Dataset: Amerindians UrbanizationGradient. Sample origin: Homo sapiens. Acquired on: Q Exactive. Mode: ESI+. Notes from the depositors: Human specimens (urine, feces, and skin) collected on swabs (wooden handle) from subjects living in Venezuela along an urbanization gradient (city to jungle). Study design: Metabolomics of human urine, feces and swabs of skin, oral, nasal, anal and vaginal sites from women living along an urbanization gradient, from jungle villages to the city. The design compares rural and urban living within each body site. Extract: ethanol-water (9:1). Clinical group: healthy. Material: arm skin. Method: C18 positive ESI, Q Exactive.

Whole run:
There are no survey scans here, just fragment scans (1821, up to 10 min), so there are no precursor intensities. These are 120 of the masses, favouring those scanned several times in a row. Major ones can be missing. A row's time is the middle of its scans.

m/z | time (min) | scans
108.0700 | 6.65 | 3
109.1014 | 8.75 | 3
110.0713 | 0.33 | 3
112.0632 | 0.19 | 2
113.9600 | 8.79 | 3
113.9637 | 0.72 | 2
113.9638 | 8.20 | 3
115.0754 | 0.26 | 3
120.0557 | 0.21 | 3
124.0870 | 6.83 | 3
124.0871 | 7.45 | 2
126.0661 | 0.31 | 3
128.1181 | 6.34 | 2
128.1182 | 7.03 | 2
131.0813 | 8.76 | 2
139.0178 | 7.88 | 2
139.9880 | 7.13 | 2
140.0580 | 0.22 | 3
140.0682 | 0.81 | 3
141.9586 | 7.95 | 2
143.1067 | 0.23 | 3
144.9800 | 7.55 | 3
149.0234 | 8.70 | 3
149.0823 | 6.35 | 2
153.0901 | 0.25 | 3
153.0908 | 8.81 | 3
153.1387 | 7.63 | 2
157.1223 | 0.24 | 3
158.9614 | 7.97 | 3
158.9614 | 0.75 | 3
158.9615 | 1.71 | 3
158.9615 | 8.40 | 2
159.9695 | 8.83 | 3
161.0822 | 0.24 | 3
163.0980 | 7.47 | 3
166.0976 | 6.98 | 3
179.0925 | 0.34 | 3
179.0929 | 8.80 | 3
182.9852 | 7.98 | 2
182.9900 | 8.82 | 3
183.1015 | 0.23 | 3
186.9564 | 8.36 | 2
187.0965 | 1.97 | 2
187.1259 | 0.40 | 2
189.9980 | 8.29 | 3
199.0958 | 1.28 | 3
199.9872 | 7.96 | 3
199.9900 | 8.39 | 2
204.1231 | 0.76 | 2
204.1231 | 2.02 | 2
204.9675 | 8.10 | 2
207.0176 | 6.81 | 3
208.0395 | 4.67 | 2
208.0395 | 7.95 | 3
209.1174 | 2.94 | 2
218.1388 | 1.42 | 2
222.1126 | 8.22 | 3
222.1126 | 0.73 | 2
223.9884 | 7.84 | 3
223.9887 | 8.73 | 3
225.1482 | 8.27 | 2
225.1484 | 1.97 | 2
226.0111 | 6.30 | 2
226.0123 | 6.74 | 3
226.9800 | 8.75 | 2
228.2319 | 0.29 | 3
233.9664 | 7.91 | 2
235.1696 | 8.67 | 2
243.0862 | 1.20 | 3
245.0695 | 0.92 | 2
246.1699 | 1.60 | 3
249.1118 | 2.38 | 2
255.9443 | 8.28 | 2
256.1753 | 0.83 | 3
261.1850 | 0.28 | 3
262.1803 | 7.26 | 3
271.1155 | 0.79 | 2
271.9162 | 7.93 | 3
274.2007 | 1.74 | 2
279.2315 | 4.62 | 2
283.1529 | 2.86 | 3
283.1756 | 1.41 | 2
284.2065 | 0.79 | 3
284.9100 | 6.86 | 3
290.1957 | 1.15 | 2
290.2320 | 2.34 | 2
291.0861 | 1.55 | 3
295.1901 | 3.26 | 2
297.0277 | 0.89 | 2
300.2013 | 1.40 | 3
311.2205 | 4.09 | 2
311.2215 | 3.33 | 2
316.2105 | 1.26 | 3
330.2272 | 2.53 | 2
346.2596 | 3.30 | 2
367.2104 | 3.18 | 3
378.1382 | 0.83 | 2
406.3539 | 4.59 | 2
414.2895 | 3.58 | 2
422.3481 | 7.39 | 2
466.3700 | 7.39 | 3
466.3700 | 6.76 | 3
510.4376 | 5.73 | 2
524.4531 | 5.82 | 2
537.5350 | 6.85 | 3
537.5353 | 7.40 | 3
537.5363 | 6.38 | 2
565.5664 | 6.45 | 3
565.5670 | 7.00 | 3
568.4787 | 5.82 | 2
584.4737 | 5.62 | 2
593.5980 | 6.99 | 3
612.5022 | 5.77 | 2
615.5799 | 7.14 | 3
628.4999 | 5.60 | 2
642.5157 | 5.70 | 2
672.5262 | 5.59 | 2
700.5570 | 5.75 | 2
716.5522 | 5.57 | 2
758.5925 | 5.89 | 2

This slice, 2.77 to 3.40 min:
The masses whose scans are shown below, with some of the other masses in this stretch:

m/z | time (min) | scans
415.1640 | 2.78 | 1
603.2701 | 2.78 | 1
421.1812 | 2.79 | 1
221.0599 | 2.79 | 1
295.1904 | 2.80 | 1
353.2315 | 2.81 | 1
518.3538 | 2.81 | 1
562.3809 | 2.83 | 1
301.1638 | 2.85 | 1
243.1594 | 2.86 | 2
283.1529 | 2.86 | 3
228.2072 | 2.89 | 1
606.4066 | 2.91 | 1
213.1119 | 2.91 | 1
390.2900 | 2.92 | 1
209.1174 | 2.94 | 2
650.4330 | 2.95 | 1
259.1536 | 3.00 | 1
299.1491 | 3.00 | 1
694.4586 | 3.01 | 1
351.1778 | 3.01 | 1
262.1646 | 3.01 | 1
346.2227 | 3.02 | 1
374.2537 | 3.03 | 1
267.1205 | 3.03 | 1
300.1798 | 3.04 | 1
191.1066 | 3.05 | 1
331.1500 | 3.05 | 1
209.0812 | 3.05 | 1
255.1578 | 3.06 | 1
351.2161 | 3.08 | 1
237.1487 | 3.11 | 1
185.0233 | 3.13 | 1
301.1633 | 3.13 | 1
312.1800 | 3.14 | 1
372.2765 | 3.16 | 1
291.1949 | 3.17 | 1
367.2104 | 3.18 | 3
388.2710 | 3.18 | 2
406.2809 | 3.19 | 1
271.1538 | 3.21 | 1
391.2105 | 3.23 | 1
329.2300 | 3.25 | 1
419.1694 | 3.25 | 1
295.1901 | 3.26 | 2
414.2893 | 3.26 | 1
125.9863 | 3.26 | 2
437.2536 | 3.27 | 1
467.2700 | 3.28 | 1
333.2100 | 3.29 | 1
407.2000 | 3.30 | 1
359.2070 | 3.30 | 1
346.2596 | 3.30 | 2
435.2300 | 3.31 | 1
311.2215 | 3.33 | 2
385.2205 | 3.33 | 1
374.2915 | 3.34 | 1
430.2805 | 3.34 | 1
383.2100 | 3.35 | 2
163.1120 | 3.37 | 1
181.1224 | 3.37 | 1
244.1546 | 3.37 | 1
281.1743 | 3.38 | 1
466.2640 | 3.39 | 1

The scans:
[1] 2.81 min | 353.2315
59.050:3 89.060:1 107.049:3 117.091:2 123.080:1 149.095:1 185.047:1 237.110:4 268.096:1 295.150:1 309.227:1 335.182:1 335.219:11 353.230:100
Ion C18H34NaO5+, likely [M+Na]+ of C18H34O5; structure open.
Fragment ions: 59.050 = C3H7O+; 107.049 = C7H7O+; 117.091 = C6H13O2+; 123.080 = C8H11O+; 149.095 = C10H13O+; 237.110 = C11H18NaO4+; 295.150 = C14H24NaO5+; 335.219 = C18H32NaO4+; 353.230 = C18H34NaO5+ (precursor)

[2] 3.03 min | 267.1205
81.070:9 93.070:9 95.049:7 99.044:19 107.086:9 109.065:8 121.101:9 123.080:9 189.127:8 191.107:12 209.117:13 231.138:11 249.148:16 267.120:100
Ion C12H20NaO5+, likely [M+Na]+ of C12H20O5; structure open.
Fragment ions: 81.070 = C6H9+; 93.070 = C7H9+; 95.049 = C6H7O+; 99.044 = C5H7O2+; 107.086 = C8H11+; 109.065 = C7H9O+; 121.101 = C9H13+; 123.080 = C8H11O+; 191.107 = C12H15O2+; 209.117 = C12H17O3+; 267.120 = C12H20NaO5+ (precursor)

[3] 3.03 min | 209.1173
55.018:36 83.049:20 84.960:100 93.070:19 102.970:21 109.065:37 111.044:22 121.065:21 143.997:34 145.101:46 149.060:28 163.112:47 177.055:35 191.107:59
Composition C12H17O3+; not identified further. May be an in-source fragment.
Fragment ions: 55.018 = C3H3O+; 83.049 = C5H7O+; 93.070 = C7H9+; 109.065 = C7H9O+; 111.044 = C6H7O2+; 121.065 = C8H9O+; 145.101 = C11H13+; 149.060 = C9H9O2+; 163.112 = C11H15O+; 191.107 = C12H15O2+

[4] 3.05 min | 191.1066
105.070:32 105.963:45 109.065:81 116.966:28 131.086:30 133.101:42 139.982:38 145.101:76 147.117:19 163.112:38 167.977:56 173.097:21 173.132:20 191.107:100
Tentative composition C12H15O2+.
Fragment ions: 105.070 = C8H9+; 109.065 = C7H9O+; 131.086 = C10H11+; 133.101 = C10H13+; 145.101 = C11H13+; 147.117 = C11H15+; 163.112 = C11H15O+; 173.097 = C12H13O+; 191.107 = C12H15O2+ (precursor)

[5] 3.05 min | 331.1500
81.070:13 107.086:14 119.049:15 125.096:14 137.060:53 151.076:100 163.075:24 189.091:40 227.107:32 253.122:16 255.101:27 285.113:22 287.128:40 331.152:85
Fragments with one fitting formula: 125.096 C8H13O+, 107.086 C8H11+, 81.070 C6H9+. Ranked ion formulas (unconfirmed): C17H24NaO5+, score 0.08.

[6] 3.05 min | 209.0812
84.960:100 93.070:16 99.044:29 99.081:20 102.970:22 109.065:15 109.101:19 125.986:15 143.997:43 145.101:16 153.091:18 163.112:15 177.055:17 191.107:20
Composition C11H13O4+; not identified further. Much of the strong signal is not assigned to this ion.

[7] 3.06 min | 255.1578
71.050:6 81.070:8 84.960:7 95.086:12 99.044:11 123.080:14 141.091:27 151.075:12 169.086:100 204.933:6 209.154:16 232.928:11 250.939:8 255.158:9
Ion C14H23O4+, likely [M+H]+ of C14H22O4; structure open.
Fragment ions: 71.050 = C4H7O+; 81.070 = C6H9+; 95.086 = C7H11+; 99.044 = C5H7O2+; 123.080 = C8H11O+; 141.091 = C8H13O2+; 151.075 = C9H11O2+; 169.086 = C9H13O3+; 209.154 = C13H21O2+; 255.158 = C14H23O4+ (precursor)

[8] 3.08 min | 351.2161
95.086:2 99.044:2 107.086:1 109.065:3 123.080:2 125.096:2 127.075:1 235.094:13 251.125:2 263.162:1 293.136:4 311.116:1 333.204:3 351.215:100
Tentative composition C18H32NaO5+.
Fragment ions: 95.086 = C7H11+; 99.044 = C5H7O2+; 107.086 = C8H11+; 109.065 = C7H9O+; 123.080 = C8H11O+; 125.096 = C8H13O+; 127.075 = C7H11O2+; 235.094 = C11H16NaO4+; 251.125 = C12H20NaO4+; 263.162 = C14H24NaO3+; 293.136 = C14H22NaO5+; 333.204 = C18H30NaO4+; 351.215 = C18H32NaO5+ (precursor)

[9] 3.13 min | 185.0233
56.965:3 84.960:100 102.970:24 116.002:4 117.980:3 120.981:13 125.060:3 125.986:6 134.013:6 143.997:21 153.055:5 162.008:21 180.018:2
Likely calcium adduct ion: CaC5H9N2O3+.

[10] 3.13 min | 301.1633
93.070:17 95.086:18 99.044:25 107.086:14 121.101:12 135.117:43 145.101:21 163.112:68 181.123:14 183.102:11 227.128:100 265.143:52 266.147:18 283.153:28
Tentative composition C15H25O6+. This ion alone may not settle the call.
Fragment ions: 93.070 = C7H9+; 95.086 = C7H11+; 99.044 = C5H7O2+; 107.086 = C8H11+; 121.101 = C9H13+; 135.117 = C10H15+; 145.101 = C11H13+; 163.112 = C11H15O+; 181.123 = C11H17O2+; 183.102 = C10H15O3+; 227.128 = C12H19O4+; 265.143 = C15H21O4+; 283.153 = C15H23O5+

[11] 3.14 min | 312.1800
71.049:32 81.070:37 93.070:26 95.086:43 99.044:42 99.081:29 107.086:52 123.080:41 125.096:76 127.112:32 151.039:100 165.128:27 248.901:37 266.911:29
Tentative composition C16H26NO5+. A better scan would help confirm this.
Fragment ions: 71.049 = C4H7O+; 81.070 = C6H9+; 93.070 = C7H9+; 95.086 = C7H11+; 99.044 = C5H7O2+; 99.081 = C6H11O+; 107.086 = C8H11+; 123.080 = C8H11O+; 125.096 = C8H13O+; 127.112 = C8H15O+; 151.039 = C8H7O3+; 165.128 = C11H17O+

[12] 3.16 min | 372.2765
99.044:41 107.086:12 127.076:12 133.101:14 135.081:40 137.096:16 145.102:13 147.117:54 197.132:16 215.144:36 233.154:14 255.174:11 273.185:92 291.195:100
Ion C20H38NO5+, likely [M+NH4]+ of C20H34O5; structure open. A better scan would help confirm this.
Fragment ions: 99.044 = C5H7O2+; 107.086 = C8H11+; 127.076 = C7H11O2+; 133.101 = C10H13+; 135.081 = C9H11O+; 137.096 = C9H13O+; 145.102 = C11H13+; 147.117 = C11H15+; 197.132 = C15H17+; 255.174 = C18H23O+; 273.185 = C18H25O2+; 291.195 = C18H27O3+

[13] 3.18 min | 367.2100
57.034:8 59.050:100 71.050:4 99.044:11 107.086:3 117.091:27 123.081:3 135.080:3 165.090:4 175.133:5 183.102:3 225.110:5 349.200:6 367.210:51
Tentative composition C20H31O6+. A better scan would help confirm this.
Fragment ions: 57.034 = C3H5O+; 59.050 = C3H7O+; 99.044 = C5H7O2+; 117.091 = C6H13O2+; 165.090 = C10H13O2+; 175.133 = C9H19O3+; 349.200 = C20H29O5+; 367.210 = C20H31O6+ (precursor)

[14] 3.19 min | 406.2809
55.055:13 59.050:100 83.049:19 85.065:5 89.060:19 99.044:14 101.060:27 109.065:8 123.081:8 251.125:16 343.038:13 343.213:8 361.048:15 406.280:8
Ion C20H40NO7+, likely [M+NH4]+ of C20H36O7; structure open.
Fragment ions: 55.055 = C4H7+; 59.050 = C3H7O+; 83.049 = C5H7O+; 85.065 = C5H9O+; 89.060 = C4H9O2+; 99.044 = C5H7O2+; 101.060 = C5H9O2+; 109.065 = C7H9O+; 123.081 = C8H11O+; 343.213 = C18H31O6+; 406.280 = C20H40NO7+ (precursor)

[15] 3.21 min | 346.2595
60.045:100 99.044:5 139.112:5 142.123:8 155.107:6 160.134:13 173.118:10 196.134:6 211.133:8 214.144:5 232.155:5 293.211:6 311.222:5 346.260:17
Tentative composition C18H36NO5+.
Fragment ions: 60.045 = C2H6NO+; 99.044 = C5H7O2+; 139.112 = C9H15O+; 142.123 = C8H16NO+; 155.107 = C9H15O2+; 160.134 = C8H18NO2+; 173.118 = C9H17O3+; 214.144 = C11H20NO3+; 232.155 = C11H22NO4+; 293.211 = C18H29O3+; 311.222 = C18H31O4+; 346.260 = C18H36NO5+ (precursor)

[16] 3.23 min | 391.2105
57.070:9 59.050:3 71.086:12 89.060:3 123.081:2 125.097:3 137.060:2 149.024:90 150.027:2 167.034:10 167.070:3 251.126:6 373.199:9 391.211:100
Tentative composition C20H32NaO6+. A better scan would help confirm this.
Fragment ions: 57.070 = C4H9+; 71.086 = C5H11+; 149.024 = C8H5O3+; 167.034 = C8H7O4+; 251.126 = C12H20NaO4+; 373.199 = C20H30NaO5+; 391.211 = C20H32NaO6+ (precursor)

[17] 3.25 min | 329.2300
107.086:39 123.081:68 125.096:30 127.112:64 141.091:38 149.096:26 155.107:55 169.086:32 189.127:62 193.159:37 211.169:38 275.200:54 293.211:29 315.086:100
Ion C18H33O5+, likely [M+H]+ of C18H32O5; structure open.
Fragment ions: 107.086 = C8H11+; 123.081 = C8H11O+; 125.096 = C8H13O+; 127.112 = C8H15O+; 141.091 = C8H13O2+; 149.096 = C10H13O+; 155.107 = C9H15O2+; 169.086 = C9H13O3+; 193.159 = C13H21O+; 211.169 = C13H23O2+; 275.200 = C18H27O2+; 293.211 = C18H29O3+

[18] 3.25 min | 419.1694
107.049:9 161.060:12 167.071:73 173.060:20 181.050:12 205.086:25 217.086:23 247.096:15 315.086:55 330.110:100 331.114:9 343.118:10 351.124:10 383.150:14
Likely syringaresinol, COc1cc(C2OCC3C(c4cc(OC)c(O)c(OC)c4)OCC23)cc(OC)c1O or a close isomer (C22H26O8, [M+H]+).
Fragment ions: 107.049 = C7H7O+; 161.060 = C10H9O2+; 167.071 = C9H11O3+; 173.060 = C11H9O2+; 181.050 = C9H9O4+; 205.086 = C12H13O3+; 217.086 = C13H13O3+; 247.096 = C14H15O4+; 315.086 = C17H15O6+; 330.110 = C18H18O6+•; 343.118 = C19H19O6+; 351.124 = C21H19O5+; 383.150 = C22H23O6+
Structure candidates for C22H26O8 [M+H]+, most likely first: syringaresinol, COc1cc(C2OCC3C(c4cc(OC)c(O)c(OC)c4)OCC23)cc(OC)c1O, p=0.33; other, p=0.67

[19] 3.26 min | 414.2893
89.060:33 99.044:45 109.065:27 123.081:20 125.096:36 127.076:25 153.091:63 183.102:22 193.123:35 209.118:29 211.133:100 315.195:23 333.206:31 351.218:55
Fragments with one fitting formula: 127.076 C7H11O2+, 125.096 C8H13O+, 123.081 C8H11O+, 109.065 C7H9O+, 99.044 C5H7O2+, 89.060 C4H9O2+. Often a marker: 89.060 (polyethylene glycol unit); isomers are possible.

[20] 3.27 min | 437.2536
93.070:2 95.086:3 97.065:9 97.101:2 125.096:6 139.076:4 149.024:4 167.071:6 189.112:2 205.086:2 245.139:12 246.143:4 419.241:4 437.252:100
The ion is best explained as C24H37O7+.
Fragment ions: 93.070 = C7H9+; 95.086 = C7H11+; 97.065 = C6H9O+; 97.101 = C7H13+; 125.096 = C8H13O+; 139.076 = C8H11O2+; 149.024 = C8H5O3+; 167.071 = C9H11O3+; 189.112 = C9H17O4+; 205.086 = C12H13O3+; 245.139 = C12H21O5+; 437.252 = C24H37O7+ (precursor)

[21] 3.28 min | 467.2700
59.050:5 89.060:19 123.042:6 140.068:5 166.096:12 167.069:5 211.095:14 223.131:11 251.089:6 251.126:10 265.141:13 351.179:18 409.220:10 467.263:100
Fragments with one fitting formula: 89.060 C4H9O2+, 59.050 C3H7O+. Often a marker: 89.060 (polyethylene glycol unit); isomers are possible.

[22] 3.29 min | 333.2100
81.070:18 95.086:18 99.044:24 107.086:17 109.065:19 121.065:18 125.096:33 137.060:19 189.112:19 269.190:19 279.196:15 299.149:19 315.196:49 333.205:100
Fragments with one fitting formula: 121.065 C8H9O+, 109.065 C7H9O+, 107.086 C8H11+, 95.086 C7H11+, 81.070 C6H9+.

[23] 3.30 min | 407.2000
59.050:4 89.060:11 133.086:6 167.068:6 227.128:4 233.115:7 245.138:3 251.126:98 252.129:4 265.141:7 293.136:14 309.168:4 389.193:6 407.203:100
Fragments with one fitting formula: 133.086 C6H13O3+, 89.060 C4H9O2+.

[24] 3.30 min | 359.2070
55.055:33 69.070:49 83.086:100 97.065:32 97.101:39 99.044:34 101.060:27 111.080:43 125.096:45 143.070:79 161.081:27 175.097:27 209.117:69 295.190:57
Ion C18H31O7+, likely [M+H]+ of C18H30O7; structure open. A better scan would help confirm this.
Fragment ions: 55.055 = C4H7+; 69.070 = C5H9+; 83.086 = C6H11+; 97.065 = C6H9O+; 97.101 = C7H13+; 99.044 = C5H7O2+; 101.060 = C5H9O2+; 111.080 = C7H11O+; 125.096 = C8H13O+; 143.070 = C7H11O3+; 161.081 = C7H13O4+; 175.097 = C8H15O4+; 209.117 = C12H17O3+; 295.190 = C17H27O4+

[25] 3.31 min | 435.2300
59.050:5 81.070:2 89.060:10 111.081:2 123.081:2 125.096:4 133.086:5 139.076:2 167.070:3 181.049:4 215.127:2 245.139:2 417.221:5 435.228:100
Neutral losses: H2O to 417.221. Fragments with one fitting formula: 133.086 C6H13O3+, 125.096 C8H13O+, 123.081 C8H11O+, 111.081 C7H11O+, 89.060 C4H9O2+, 81.070 C6H9+, 59.050 C3H7O+. Often a marker: 133.086 (polyethylene glycol unit), 89.060 (polyethylene glycol unit); isomers are possible.

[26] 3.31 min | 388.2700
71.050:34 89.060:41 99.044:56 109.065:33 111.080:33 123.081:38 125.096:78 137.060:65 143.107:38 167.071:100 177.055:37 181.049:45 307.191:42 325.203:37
Tentative composition C20H38NO6+. This ion alone may not settle the call.
Fragment ions: 71.050 = C4H7O+; 89.060 = C4H9O2+; 99.044 = C5H7O2+; 109.065 = C7H9O+; 111.080 = C7H11O+; 123.081 = C8H11O+; 125.096 = C8H13O+; 137.060 = C8H9O2+; 143.107 = C8H15O2+; 167.071 = C9H11O3+; 177.055 = C10H9O3+; 181.049 = C9H9O4+; 307.191 = C18H27O4+; 325.203 = C18H29O5+

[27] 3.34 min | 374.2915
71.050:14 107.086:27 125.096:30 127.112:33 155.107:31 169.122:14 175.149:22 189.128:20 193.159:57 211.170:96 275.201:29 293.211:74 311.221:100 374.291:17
Ranked ion formulas (unconfirmed): C20H40NO5+, score 0.59. If C20H40NO5+: fragment formulas: 311.221 C18H31O4+, 293.211 C18H29O3+, 275.201 C18H27O2+, 211.170 C13H23O2+, 193.159 C13H21O+, 189.128 C13H17O+, 175.149 C13H19+, 169.122 C10H17O2+, 155.107 C9H15O2+, 127.112 C8H15O+, 125.096 C8H13O+, 107.086 C8H11+, 71.050 C4H7O+.

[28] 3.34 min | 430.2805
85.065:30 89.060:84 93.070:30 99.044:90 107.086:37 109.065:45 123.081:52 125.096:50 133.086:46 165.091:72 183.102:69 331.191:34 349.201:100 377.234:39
Ion C22H40NO7+, likely [M+NH4]+ of C22H36O7; structure open. A better scan would help confirm this.
Fragment ions: 85.065 = C5H9O+; 89.060 = C4H9O2+; 93.070 = C7H9+; 99.044 = C5H7O2+; 107.086 = C8H11+; 109.065 = C7H9O+; 123.081 = C8H11O+; 125.096 = C8H13O+; 133.086 = C6H13O3+; 165.091 = C10H13O2+; 183.102 = C10H15O3+; 331.191 = C20H27O4+; 349.201 = C20H29O5+; 377.234 = C22H33O5+

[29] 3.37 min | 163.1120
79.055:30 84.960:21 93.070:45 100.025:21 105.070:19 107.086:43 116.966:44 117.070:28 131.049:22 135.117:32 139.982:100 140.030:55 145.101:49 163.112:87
Composition C11H15O+; not identified further.
Fragment ions: 79.055 = C6H7+; 93.070 = C7H9+; 105.070 = C8H9+; 107.086 = C8H11+; 117.070 = C9H9+; 135.117 = C10H15+; 145.101 = C11H13+; 163.112 = C11H15O+ (precursor)

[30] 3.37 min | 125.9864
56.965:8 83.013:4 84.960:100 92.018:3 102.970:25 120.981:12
Likely calcium adduct ion: CaC3H4NO2+.

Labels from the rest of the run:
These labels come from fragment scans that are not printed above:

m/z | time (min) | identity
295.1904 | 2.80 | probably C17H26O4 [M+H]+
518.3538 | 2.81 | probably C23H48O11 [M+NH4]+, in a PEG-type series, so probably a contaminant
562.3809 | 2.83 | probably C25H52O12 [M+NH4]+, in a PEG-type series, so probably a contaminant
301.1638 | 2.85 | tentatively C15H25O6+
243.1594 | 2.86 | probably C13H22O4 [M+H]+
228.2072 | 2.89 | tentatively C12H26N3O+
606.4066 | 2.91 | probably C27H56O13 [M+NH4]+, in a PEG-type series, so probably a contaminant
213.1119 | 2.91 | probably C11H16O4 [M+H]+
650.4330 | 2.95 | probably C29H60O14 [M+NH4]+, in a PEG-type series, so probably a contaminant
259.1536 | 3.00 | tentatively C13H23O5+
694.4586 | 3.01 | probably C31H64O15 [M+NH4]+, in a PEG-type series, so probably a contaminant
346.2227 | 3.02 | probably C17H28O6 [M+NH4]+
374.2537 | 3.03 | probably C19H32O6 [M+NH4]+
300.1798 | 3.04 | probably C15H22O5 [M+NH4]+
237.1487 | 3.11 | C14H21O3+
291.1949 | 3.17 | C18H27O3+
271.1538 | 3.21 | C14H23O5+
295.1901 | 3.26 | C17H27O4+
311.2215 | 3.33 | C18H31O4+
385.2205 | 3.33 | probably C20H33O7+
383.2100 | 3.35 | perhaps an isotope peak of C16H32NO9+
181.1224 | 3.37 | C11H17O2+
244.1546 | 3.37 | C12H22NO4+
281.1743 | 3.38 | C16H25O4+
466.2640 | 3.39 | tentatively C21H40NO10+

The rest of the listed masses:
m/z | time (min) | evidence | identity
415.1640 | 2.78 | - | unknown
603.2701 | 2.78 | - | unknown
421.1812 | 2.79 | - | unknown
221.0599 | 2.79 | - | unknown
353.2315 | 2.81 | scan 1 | probably C18H34O5 [M+Na]+
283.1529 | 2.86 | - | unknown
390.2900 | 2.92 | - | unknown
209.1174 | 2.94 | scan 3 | C12H17O3+
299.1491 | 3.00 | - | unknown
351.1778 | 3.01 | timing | probably [M+Na]+ of the molecule that gives 346.2227 (C17H28O6)
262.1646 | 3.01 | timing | probably [M+NH4]+ of the molecule that gives 267.1205 (C12H20O5)
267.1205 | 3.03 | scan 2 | probably C12H20O5 [M+Na]+
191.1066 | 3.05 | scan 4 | tentatively C12H15O2+
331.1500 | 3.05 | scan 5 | unknown
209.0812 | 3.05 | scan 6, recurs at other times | probably C11H13O4+ (the spectrum may be mixed) (perhaps background, or a peak's tail)
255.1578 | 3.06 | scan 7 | probably C14H22O4 [M+H]+
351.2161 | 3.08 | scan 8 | tentatively C18H32NaO5+
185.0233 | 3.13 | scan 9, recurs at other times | probably a calcium adduct ion (perhaps background, or a peak's tail)
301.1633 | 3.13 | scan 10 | tentatively C15H25O6+
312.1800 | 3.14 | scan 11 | tentatively C16H26NO5+
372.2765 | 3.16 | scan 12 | probably C20H34O5 [M+NH4]+
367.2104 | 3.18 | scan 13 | tentatively C20H31O6+
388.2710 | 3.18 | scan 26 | tentatively C20H38NO6+
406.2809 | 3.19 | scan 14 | probably C20H36O7 [M+NH4]+
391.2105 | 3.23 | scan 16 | tentatively C20H32NaO6+
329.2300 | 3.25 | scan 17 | probably C18H32O5 [M+H]+
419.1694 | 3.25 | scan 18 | likely syringaresinol or an isomer, C22H26O8 [M+H]+
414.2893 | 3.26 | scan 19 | unknown
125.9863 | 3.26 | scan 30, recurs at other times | probably a calcium adduct ion (perhaps background, or a peak's tail)
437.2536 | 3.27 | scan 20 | C24H37O7+
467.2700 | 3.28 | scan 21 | unknown
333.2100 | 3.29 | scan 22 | unknown
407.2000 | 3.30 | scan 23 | unknown
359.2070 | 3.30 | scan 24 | probably C18H30O7 [M+H]+
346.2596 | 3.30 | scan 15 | tentatively C18H36NO5+
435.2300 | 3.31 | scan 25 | unknown
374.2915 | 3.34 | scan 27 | unknown
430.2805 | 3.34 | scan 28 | probably C22H36O7 [M+NH4]+
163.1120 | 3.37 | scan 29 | C11H15O+

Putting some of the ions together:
- At 3.02 min, 2 masses probably come from one molecule, C17H28O6: 346.2227 [M+NH4]+ and 351.1778 [M+Na]+.
- At 3.03 min, 2 masses probably come from one molecule, C12H20O5: 267.1205 [M+Na]+ and 262.1646 [M+NH4]+.